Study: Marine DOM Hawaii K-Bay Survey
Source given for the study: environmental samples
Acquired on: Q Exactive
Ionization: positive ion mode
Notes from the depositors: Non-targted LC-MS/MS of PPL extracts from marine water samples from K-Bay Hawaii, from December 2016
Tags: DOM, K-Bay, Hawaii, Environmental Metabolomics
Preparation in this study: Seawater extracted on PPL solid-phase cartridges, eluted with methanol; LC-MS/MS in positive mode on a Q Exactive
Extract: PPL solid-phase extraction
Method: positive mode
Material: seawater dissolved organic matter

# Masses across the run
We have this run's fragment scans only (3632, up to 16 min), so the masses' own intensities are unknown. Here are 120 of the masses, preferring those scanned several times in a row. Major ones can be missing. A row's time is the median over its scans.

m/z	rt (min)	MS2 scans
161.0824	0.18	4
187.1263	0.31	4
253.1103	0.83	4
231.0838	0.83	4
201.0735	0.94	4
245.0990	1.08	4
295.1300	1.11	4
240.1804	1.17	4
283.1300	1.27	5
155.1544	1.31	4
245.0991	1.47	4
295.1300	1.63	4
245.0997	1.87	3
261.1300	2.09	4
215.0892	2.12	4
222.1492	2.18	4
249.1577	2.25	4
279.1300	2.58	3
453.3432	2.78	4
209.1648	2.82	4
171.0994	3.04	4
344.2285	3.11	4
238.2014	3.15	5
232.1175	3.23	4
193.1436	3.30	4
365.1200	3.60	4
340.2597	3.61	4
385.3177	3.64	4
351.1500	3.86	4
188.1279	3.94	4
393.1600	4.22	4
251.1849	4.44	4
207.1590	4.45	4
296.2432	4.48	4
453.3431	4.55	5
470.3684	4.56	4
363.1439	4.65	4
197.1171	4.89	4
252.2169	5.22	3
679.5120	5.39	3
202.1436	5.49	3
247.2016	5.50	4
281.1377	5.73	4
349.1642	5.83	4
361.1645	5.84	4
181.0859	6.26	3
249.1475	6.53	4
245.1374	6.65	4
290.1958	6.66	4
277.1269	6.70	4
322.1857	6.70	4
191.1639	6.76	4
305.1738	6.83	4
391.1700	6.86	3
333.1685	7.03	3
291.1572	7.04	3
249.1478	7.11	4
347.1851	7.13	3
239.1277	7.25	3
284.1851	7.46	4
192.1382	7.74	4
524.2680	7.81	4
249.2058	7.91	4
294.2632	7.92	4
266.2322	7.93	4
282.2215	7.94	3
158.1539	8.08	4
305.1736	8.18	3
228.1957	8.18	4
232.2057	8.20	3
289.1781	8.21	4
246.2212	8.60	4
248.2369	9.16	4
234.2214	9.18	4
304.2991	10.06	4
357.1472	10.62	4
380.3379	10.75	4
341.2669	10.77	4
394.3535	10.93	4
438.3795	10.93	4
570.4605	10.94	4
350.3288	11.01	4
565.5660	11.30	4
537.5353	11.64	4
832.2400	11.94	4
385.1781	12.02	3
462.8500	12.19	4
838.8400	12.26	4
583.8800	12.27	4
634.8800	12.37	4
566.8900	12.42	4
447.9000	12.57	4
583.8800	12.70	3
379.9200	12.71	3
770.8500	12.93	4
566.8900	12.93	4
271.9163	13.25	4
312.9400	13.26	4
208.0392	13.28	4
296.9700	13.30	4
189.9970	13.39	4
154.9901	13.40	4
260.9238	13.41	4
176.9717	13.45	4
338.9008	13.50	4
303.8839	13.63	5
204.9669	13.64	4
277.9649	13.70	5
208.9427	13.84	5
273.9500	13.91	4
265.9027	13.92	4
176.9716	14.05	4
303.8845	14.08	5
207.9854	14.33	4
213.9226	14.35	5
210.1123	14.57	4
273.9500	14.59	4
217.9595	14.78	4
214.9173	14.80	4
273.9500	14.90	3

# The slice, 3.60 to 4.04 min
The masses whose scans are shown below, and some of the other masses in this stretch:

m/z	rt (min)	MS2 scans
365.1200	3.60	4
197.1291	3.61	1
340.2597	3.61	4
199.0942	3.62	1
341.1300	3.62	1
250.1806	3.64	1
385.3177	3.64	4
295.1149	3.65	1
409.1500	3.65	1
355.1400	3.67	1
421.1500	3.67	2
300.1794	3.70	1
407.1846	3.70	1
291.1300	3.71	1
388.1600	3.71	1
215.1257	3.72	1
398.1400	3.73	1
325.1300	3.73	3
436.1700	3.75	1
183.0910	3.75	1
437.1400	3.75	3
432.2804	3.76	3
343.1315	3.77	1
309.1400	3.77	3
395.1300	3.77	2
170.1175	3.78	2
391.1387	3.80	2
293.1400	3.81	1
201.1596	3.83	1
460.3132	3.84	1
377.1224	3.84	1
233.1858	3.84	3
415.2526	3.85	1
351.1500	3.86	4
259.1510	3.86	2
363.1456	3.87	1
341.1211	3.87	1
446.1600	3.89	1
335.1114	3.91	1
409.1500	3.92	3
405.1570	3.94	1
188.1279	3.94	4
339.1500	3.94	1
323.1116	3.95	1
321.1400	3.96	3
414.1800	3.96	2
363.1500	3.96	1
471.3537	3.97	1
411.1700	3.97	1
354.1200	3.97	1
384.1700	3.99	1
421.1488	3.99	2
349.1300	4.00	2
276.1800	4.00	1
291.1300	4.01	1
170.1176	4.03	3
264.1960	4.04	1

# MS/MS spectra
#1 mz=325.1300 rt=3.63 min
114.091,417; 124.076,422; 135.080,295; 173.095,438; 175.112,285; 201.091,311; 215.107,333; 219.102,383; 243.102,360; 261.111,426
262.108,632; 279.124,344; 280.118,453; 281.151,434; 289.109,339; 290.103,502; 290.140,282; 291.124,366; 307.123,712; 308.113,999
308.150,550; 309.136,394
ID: Likely calcium adduct ion: CaC13H23N3O4+. Estimated probability 0.70.

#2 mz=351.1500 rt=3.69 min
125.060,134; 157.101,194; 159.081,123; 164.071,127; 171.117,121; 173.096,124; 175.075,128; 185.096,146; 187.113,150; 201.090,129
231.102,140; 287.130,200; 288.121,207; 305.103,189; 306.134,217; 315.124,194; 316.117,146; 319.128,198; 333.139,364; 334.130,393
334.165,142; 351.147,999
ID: Precursor loses H2O to 333.139. By mass alone: 171.117 C13H15+, 157.101 C12H13+.

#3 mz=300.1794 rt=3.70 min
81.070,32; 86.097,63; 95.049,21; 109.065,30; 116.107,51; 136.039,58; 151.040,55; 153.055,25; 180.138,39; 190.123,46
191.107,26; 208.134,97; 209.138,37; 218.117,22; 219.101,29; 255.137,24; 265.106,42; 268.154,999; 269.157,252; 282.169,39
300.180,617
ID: Best ion formula, uncertain: C15H26NO5+. This scan alone may not settle the call. Estimated probability 0.87.
Fragment ions:
  m/z 86.097 C5H12N+
  m/z 116.107 C6H14NO+
  m/z 136.039 C7H6NO2+
  m/z 151.040 C8H7O3+
  m/z 190.123 C12H16NO+
  m/z 208.134 C12H18NO2+ (C3H8O3 lost)
  m/z 268.154 C14H22NO4+ (CH4O lost)
  m/z 300.180 precursor

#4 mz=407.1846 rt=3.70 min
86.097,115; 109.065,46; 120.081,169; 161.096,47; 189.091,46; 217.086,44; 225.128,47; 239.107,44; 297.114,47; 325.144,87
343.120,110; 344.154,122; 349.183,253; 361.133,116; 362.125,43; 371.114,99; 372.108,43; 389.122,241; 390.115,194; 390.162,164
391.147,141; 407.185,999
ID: Precursor loses C2H7N to 362.125. By mass alone: 120.081 C8H10N+, 86.097 C5H12N+. Possible markers: 120.081 (phenylalanine immonium), 86.097 (leucine or isoleucine immonium).

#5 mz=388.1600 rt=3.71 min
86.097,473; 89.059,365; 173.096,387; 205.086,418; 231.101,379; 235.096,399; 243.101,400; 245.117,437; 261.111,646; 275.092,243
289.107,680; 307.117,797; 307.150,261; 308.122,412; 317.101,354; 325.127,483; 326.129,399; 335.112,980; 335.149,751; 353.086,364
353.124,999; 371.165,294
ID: Best ion formula, uncertain: C17H26NO9+. Estimated probability 0.60.
Fragment ions:
  m/z 89.059 C4H9O2+
  m/z 173.096 C12H13O+
  m/z 205.086 C12H13O3+
  m/z 231.101 C14H15O3+
  m/z 235.096 C13H15O4+
  m/z 243.101 C15H15O3+
  m/z 245.117 C15H17O3+
  m/z 261.111 C15H17O4+
  m/z 275.092 C15H15O5+
  m/z 289.107 C16H17O5+
  m/z 307.117 C16H19O6+
  m/z 317.101 C17H17O6+
  m/z 325.127 C16H21O7+ (CH5NO2 lost)
  m/z 335.112 C17H19O7+ (2 H2O + NH3 lost)
  m/z 353.124 C17H21O8+ (H2O + NH3 lost)

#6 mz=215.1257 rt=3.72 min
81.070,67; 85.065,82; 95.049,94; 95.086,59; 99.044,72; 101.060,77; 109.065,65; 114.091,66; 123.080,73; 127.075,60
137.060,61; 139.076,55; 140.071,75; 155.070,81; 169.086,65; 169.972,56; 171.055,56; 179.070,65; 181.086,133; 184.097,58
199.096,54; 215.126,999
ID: No annotation.

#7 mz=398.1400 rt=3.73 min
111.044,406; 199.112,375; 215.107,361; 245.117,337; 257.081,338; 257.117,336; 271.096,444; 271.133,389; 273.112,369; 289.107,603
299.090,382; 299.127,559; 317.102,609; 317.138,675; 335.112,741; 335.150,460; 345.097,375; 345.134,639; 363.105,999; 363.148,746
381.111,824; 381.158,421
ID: Reads as metal adduct ion. Estimated probability 0.57.

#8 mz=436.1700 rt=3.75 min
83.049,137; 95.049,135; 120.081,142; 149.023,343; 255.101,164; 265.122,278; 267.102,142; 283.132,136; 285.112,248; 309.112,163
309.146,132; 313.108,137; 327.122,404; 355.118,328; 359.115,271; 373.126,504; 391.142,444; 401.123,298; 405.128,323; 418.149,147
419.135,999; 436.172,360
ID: Precursor loses CH5N to 405.128. By mass alone: 120.081 C8H10N+. Ranked ion formulas (unconfirmed): C20H26N3O8+, score 0.13.

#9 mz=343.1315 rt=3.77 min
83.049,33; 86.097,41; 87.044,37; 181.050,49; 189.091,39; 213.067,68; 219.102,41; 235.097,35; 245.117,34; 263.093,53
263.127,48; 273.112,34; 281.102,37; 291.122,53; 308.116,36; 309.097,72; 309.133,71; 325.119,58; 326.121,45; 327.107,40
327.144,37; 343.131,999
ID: Likely calcium adduct ion: CaC14H25NO6+. Estimated probability 0.55.

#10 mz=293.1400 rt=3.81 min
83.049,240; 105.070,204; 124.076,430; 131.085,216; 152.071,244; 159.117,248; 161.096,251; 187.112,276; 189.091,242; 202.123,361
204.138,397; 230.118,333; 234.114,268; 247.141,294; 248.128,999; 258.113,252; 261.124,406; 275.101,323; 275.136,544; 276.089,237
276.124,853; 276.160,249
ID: Likely calcium adduct ion: CaC13H23N3O2+. Estimated probability 0.52.

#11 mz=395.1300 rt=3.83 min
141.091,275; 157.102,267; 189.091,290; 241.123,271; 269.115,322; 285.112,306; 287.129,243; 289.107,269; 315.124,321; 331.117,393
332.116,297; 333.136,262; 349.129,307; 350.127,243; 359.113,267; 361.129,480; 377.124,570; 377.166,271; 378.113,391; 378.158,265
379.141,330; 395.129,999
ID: Reads as metal adduct ion. Estimated probability 0.71.

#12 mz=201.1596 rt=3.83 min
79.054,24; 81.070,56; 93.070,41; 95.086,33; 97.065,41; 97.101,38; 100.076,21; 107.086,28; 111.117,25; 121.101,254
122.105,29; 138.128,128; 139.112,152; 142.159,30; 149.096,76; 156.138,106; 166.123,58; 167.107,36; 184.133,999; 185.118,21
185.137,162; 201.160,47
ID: [M+H]+ of C10H20N2O2; best candidate, uncertain: decanediamide, NC(=O)CCCCCCCCC(N)=O. Estimated probability 0.62. Likely class: Fatty Acyls.
Possible structures for C10H20N2O2 [M+H]+ (probability):
  decanediamide, NC(=O)CCCCCCCCC(N)=O, p=62%
  2-methylnonanediamide, CC(CCCCCCC(N)=O)C(N)=O, p=3%
  something else, p=35%
Fragment ions:
  m/z 81.070 C6H9+
  m/z 93.070 C7H9+
  m/z 97.065 C6H9O+
  m/z 121.101 C9H13+
  m/z 138.128 C9H16N+ (CH5NO2 lost)
  m/z 139.112 C9H15O+ (CH6N2O lost)
  m/z 156.138 C9H18NO+ (CH3NO lost)
  m/z 166.123 C10H16NO+ (H2O + NH3 lost)
  m/z 184.133 C10H18NO2+ (NH3 lost)
  m/z 201.160 precursor

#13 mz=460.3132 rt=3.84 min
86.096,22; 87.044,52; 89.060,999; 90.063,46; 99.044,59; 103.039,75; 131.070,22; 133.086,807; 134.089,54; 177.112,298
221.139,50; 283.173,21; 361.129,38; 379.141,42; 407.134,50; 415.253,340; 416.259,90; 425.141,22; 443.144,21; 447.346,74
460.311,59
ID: [M+NH4]+ of C20H42O10; best candidate, uncertain: PEG-10EO, CCOCCOCCOCCOCCOCCOCCOCCOCCOCCO. Estimated probability 0.53. Likely class: Organooxygen compounds.
Possible structures for C20H42O10 [M+NH4]+ (probability):
  PEG-10EO, CCOCCOCCOCCOCCOCCOCCOCCOCCOCCO, p=53%
  something else, p=47%
Fragment ions:
  m/z 87.044 C4H7O2+
  m/z 89.060 C4H9O2+
  m/z 99.044 C5H7O2+
  m/z 103.039 C4H7O3+
  m/z 133.086 C6H13O3+
  m/z 177.112 C8H17O4+
  m/z 221.139 C10H21O5+
  m/z 415.253 C18H39O10+ (C2H7N lost)
  m/z 460.311 precursor

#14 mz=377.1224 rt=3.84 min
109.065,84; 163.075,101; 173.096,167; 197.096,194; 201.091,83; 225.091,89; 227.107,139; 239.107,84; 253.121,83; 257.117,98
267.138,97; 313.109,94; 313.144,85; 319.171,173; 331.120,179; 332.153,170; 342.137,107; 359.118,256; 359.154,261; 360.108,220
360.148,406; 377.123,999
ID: Best ion formula, uncertain: C19H21O8+. Estimated probability 0.83.
Fragment ions:
  m/z 109.065 C7H9O+
  m/z 163.075 C10H11O2+
  m/z 173.096 C12H13O+
  m/z 197.096 C14H13O+
  m/z 201.091 C13H13O2+
  m/z 225.091 C15H13O2+
  m/z 227.107 C15H15O2+
  m/z 239.107 C16H15O2+
  m/z 253.121 C17H17O2+
  m/z 257.117 C16H17O3+
  m/z 313.109 C18H17O5+ (CH2O2 + H2O lost)
  m/z 331.120 C18H19O6+ (CH2O2 lost)
  m/z 377.123 precursor

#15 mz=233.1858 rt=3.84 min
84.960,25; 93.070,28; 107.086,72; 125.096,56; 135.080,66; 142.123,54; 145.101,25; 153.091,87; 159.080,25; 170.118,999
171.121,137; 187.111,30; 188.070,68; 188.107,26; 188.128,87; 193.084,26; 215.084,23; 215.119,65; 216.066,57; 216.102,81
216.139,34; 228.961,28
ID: Likely formula C11H21NO3 ([M+NH4]+, ion C11H25N2O3+). Estimated probability 0.84.
Possible structures for C11H21NO3 [M+NH4]+ (probability):
  ethyl 9-amino-9-oxononanoate, CCOC(=O)CCCCCCCC(N)=O, p=41%
  CN(C)C(=O)CCCCCCCC(=O)O (in silico), p=3%
  something else, p=56%
Fragment ions:
  m/z 107.086 C8H11+
  m/z 125.096 C8H13O+
  m/z 142.123 C8H16NO+ (C3H9NO2 lost)
  m/z 170.118 C9H16NO2+
  m/z 188.128 C9H18NO3+ (C2H7N lost)

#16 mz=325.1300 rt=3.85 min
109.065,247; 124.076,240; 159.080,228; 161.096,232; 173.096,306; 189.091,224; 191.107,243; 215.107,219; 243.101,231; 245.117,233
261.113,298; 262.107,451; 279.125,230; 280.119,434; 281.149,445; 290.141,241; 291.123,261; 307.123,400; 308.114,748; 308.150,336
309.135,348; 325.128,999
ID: Likely calcium adduct ion: CaC13H23N3O4+. Estimated probability 0.70.

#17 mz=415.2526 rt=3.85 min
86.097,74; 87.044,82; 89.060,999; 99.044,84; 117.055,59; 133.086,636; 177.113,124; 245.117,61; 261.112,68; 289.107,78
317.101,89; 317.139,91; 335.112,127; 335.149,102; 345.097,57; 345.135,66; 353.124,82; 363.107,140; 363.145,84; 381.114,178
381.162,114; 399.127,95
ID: Likely Nonaethylene glycol, OCCOCCOCCOCCOCCOCCOCCOCCOCCO (C18H38O10, [M+H]+). Estimated probability 0.90. Likely class: Organooxygen compounds. This scan alone may not settle the call.
Possible structures for C18H38O10 [M+H]+ (probability):
  Nonaethylene glycol, OCCOCCOCCOCCOCCOCCOCCOCCOCCO, p=90%
  something else, p=10%
Fragment ions:
  m/z 87.044 C4H7O2+
  m/z 89.060 C4H9O2+
  m/z 99.044 C5H7O2+
  m/z 117.055 C5H9O3+
  m/z 133.086 C6H13O3+
  m/z 177.113 C8H17O4+

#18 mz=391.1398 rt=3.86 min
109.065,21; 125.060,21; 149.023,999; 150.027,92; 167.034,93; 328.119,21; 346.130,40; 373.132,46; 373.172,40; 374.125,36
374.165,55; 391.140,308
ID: Ranked ion formulas (unconfirmed): C21H19N4O4+, score 0.31.

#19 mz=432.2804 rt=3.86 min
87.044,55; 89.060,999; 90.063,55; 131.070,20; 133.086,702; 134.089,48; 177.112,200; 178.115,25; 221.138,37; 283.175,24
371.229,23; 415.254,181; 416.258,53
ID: Likely Nonaethylene glycol, OCCOCCOCCOCCOCCOCCOCCOCCOCCO (C18H38O10, [M+NH4]+). Estimated probability 0.88. Likely class: Organooxygen compounds.
Possible structures for C18H38O10 [M+NH4]+ (probability):
  Nonaethylene glycol, OCCOCCOCCOCCOCCOCCOCCOCCOCCO, p=88%
  something else, p=12%
Fragment ions:
  m/z 87.044 C4H7O2+
  m/z 89.060 C4H9O2+
  m/z 133.086 C6H13O3+
  m/z 177.112 C8H17O4+
  m/z 415.254 C18H39O10+ (NH3 lost)

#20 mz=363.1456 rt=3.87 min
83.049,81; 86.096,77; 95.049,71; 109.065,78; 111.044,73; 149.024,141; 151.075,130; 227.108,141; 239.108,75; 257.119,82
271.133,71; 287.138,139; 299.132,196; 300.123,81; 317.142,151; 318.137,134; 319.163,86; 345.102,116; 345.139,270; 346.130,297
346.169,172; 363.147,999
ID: Precursor loses CH2O2 to 317.142, CH2O2 + H2O to 299.132. By mass alone: 86.096 C5H12N+. Possible markers: 86.096 (leucine or isoleucine immonium).

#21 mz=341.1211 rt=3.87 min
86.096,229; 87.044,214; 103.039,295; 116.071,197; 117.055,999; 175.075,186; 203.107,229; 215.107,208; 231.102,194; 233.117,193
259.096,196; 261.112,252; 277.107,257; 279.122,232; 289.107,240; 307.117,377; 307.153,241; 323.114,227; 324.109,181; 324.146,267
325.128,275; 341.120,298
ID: Precursor loses CH2O2 + H2O to 277.107. By mass alone: 117.055 C5H9O3+, 116.071 C5H10NO2+, 103.039 C4H7O3+, 87.044 C4H7O2+, 86.096 C5H12N+. Possible markers: 86.096 (leucine or isoleucine immonium).

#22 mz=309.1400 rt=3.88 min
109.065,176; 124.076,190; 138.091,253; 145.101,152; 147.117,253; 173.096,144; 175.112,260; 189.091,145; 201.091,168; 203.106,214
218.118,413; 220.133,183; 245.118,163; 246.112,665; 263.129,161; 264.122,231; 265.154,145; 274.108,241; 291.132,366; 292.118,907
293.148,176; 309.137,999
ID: Likely calcium adduct ion: CaC10H27N3O3S+. Estimated probability 0.59.

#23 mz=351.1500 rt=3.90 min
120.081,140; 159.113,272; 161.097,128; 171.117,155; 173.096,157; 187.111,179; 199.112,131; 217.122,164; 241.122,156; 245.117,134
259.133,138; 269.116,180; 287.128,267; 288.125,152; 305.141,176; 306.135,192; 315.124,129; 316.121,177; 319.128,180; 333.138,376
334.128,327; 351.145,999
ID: Precursor loses H2O to 333.138. By mass alone: 171.117 C13H15+, 120.081 C8H10N+. Possible markers: 120.081 (phenylalanine immonium).

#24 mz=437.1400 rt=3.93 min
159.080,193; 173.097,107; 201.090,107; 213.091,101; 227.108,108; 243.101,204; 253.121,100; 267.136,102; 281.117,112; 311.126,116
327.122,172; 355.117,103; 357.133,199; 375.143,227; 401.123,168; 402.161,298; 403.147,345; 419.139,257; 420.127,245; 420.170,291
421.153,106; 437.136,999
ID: Not annotated.

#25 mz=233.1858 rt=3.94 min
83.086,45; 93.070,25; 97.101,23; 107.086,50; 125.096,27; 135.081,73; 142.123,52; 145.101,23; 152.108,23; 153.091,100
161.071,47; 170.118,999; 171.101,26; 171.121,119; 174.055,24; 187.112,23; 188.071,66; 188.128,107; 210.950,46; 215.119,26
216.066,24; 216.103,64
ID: Likely formula C11H21NO3 ([M+NH4]+, ion C11H25N2O3+). Estimated probability 0.84.
Possible structures for C11H21NO3 [M+NH4]+ (probability):
  ethyl 9-amino-9-oxononanoate, CCOC(=O)CCCCCCCC(N)=O, p=41%
  CN(C)C(=O)CCCCCCCC(=O)O (in silico), p=3%
  something else, p=56%
Fragment ions:
  m/z 83.086 C6H11+
  m/z 107.086 C8H11+
  m/z 142.123 C8H16NO+ (C3H9NO2 lost)
  m/z 170.118 C9H16NO2+
  m/z 188.128 C9H18NO3+ (C2H7N lost)

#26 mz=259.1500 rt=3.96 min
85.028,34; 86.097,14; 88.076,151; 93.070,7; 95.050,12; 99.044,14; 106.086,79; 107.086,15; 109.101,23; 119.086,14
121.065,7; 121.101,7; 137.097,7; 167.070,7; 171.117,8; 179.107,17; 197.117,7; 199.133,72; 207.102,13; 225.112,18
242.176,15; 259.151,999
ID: By mass alone: 119.086 C9H11+, 109.101 C8H13+, 107.086 C8H11+, 106.086 C4H12NO2+.

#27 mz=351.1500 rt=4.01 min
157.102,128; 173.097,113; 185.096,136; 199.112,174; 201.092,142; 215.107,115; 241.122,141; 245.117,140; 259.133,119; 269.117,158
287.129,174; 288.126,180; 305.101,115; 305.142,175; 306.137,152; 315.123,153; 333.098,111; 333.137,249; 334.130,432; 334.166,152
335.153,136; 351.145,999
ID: By mass alone: 157.102 C12H13+.

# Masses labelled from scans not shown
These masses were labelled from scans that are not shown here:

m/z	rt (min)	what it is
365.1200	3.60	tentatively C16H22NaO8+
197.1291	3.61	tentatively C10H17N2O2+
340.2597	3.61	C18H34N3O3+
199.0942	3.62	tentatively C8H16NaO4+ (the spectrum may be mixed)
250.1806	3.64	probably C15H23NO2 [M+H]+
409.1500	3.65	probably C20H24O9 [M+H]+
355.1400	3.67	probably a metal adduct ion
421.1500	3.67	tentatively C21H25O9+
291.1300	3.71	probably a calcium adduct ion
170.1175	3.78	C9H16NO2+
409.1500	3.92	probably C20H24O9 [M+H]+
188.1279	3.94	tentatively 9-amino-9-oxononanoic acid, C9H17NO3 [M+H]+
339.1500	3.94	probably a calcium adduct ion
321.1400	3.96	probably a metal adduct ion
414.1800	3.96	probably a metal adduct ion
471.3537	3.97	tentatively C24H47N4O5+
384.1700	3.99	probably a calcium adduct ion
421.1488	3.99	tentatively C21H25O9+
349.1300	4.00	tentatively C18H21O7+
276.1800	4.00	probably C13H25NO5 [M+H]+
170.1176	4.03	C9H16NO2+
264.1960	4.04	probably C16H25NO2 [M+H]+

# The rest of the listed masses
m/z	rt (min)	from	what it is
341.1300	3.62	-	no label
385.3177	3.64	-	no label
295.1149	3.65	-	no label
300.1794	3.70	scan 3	tentatively C15H26NO5+
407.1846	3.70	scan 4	no label
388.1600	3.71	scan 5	tentatively C17H26NO9+
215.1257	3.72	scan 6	no label
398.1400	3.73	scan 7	probably a metal adduct ion
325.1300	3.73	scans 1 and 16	probably a calcium adduct ion
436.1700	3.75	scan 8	no label
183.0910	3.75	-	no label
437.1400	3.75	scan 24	no label
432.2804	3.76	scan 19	likely Nonaethylene glycol, C18H38O10 [M+NH4]+, usually a lab contaminant
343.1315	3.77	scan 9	probably a calcium adduct ion
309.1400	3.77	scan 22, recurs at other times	probably a calcium adduct ion (perhaps background, or a peak's tail)
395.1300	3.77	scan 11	probably a metal adduct ion
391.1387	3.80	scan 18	no label
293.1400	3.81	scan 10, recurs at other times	probably a calcium adduct ion (perhaps background, or a peak's tail)
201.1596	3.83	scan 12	tentatively decanediamide, C10H20N2O2 [M+H]+
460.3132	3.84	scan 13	tentatively PEG-10EO, C20H42O10 [M+NH4]+, usually a lab contaminant
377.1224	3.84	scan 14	tentatively C19H21O8+
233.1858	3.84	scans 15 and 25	probably C11H21NO3 [M+NH4]+
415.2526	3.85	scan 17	likely Nonaethylene glycol, C18H38O10 [M+H]+, usually a lab contaminant
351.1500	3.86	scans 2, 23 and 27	no label
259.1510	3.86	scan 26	no label
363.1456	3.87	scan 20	no label
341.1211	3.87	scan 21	no label
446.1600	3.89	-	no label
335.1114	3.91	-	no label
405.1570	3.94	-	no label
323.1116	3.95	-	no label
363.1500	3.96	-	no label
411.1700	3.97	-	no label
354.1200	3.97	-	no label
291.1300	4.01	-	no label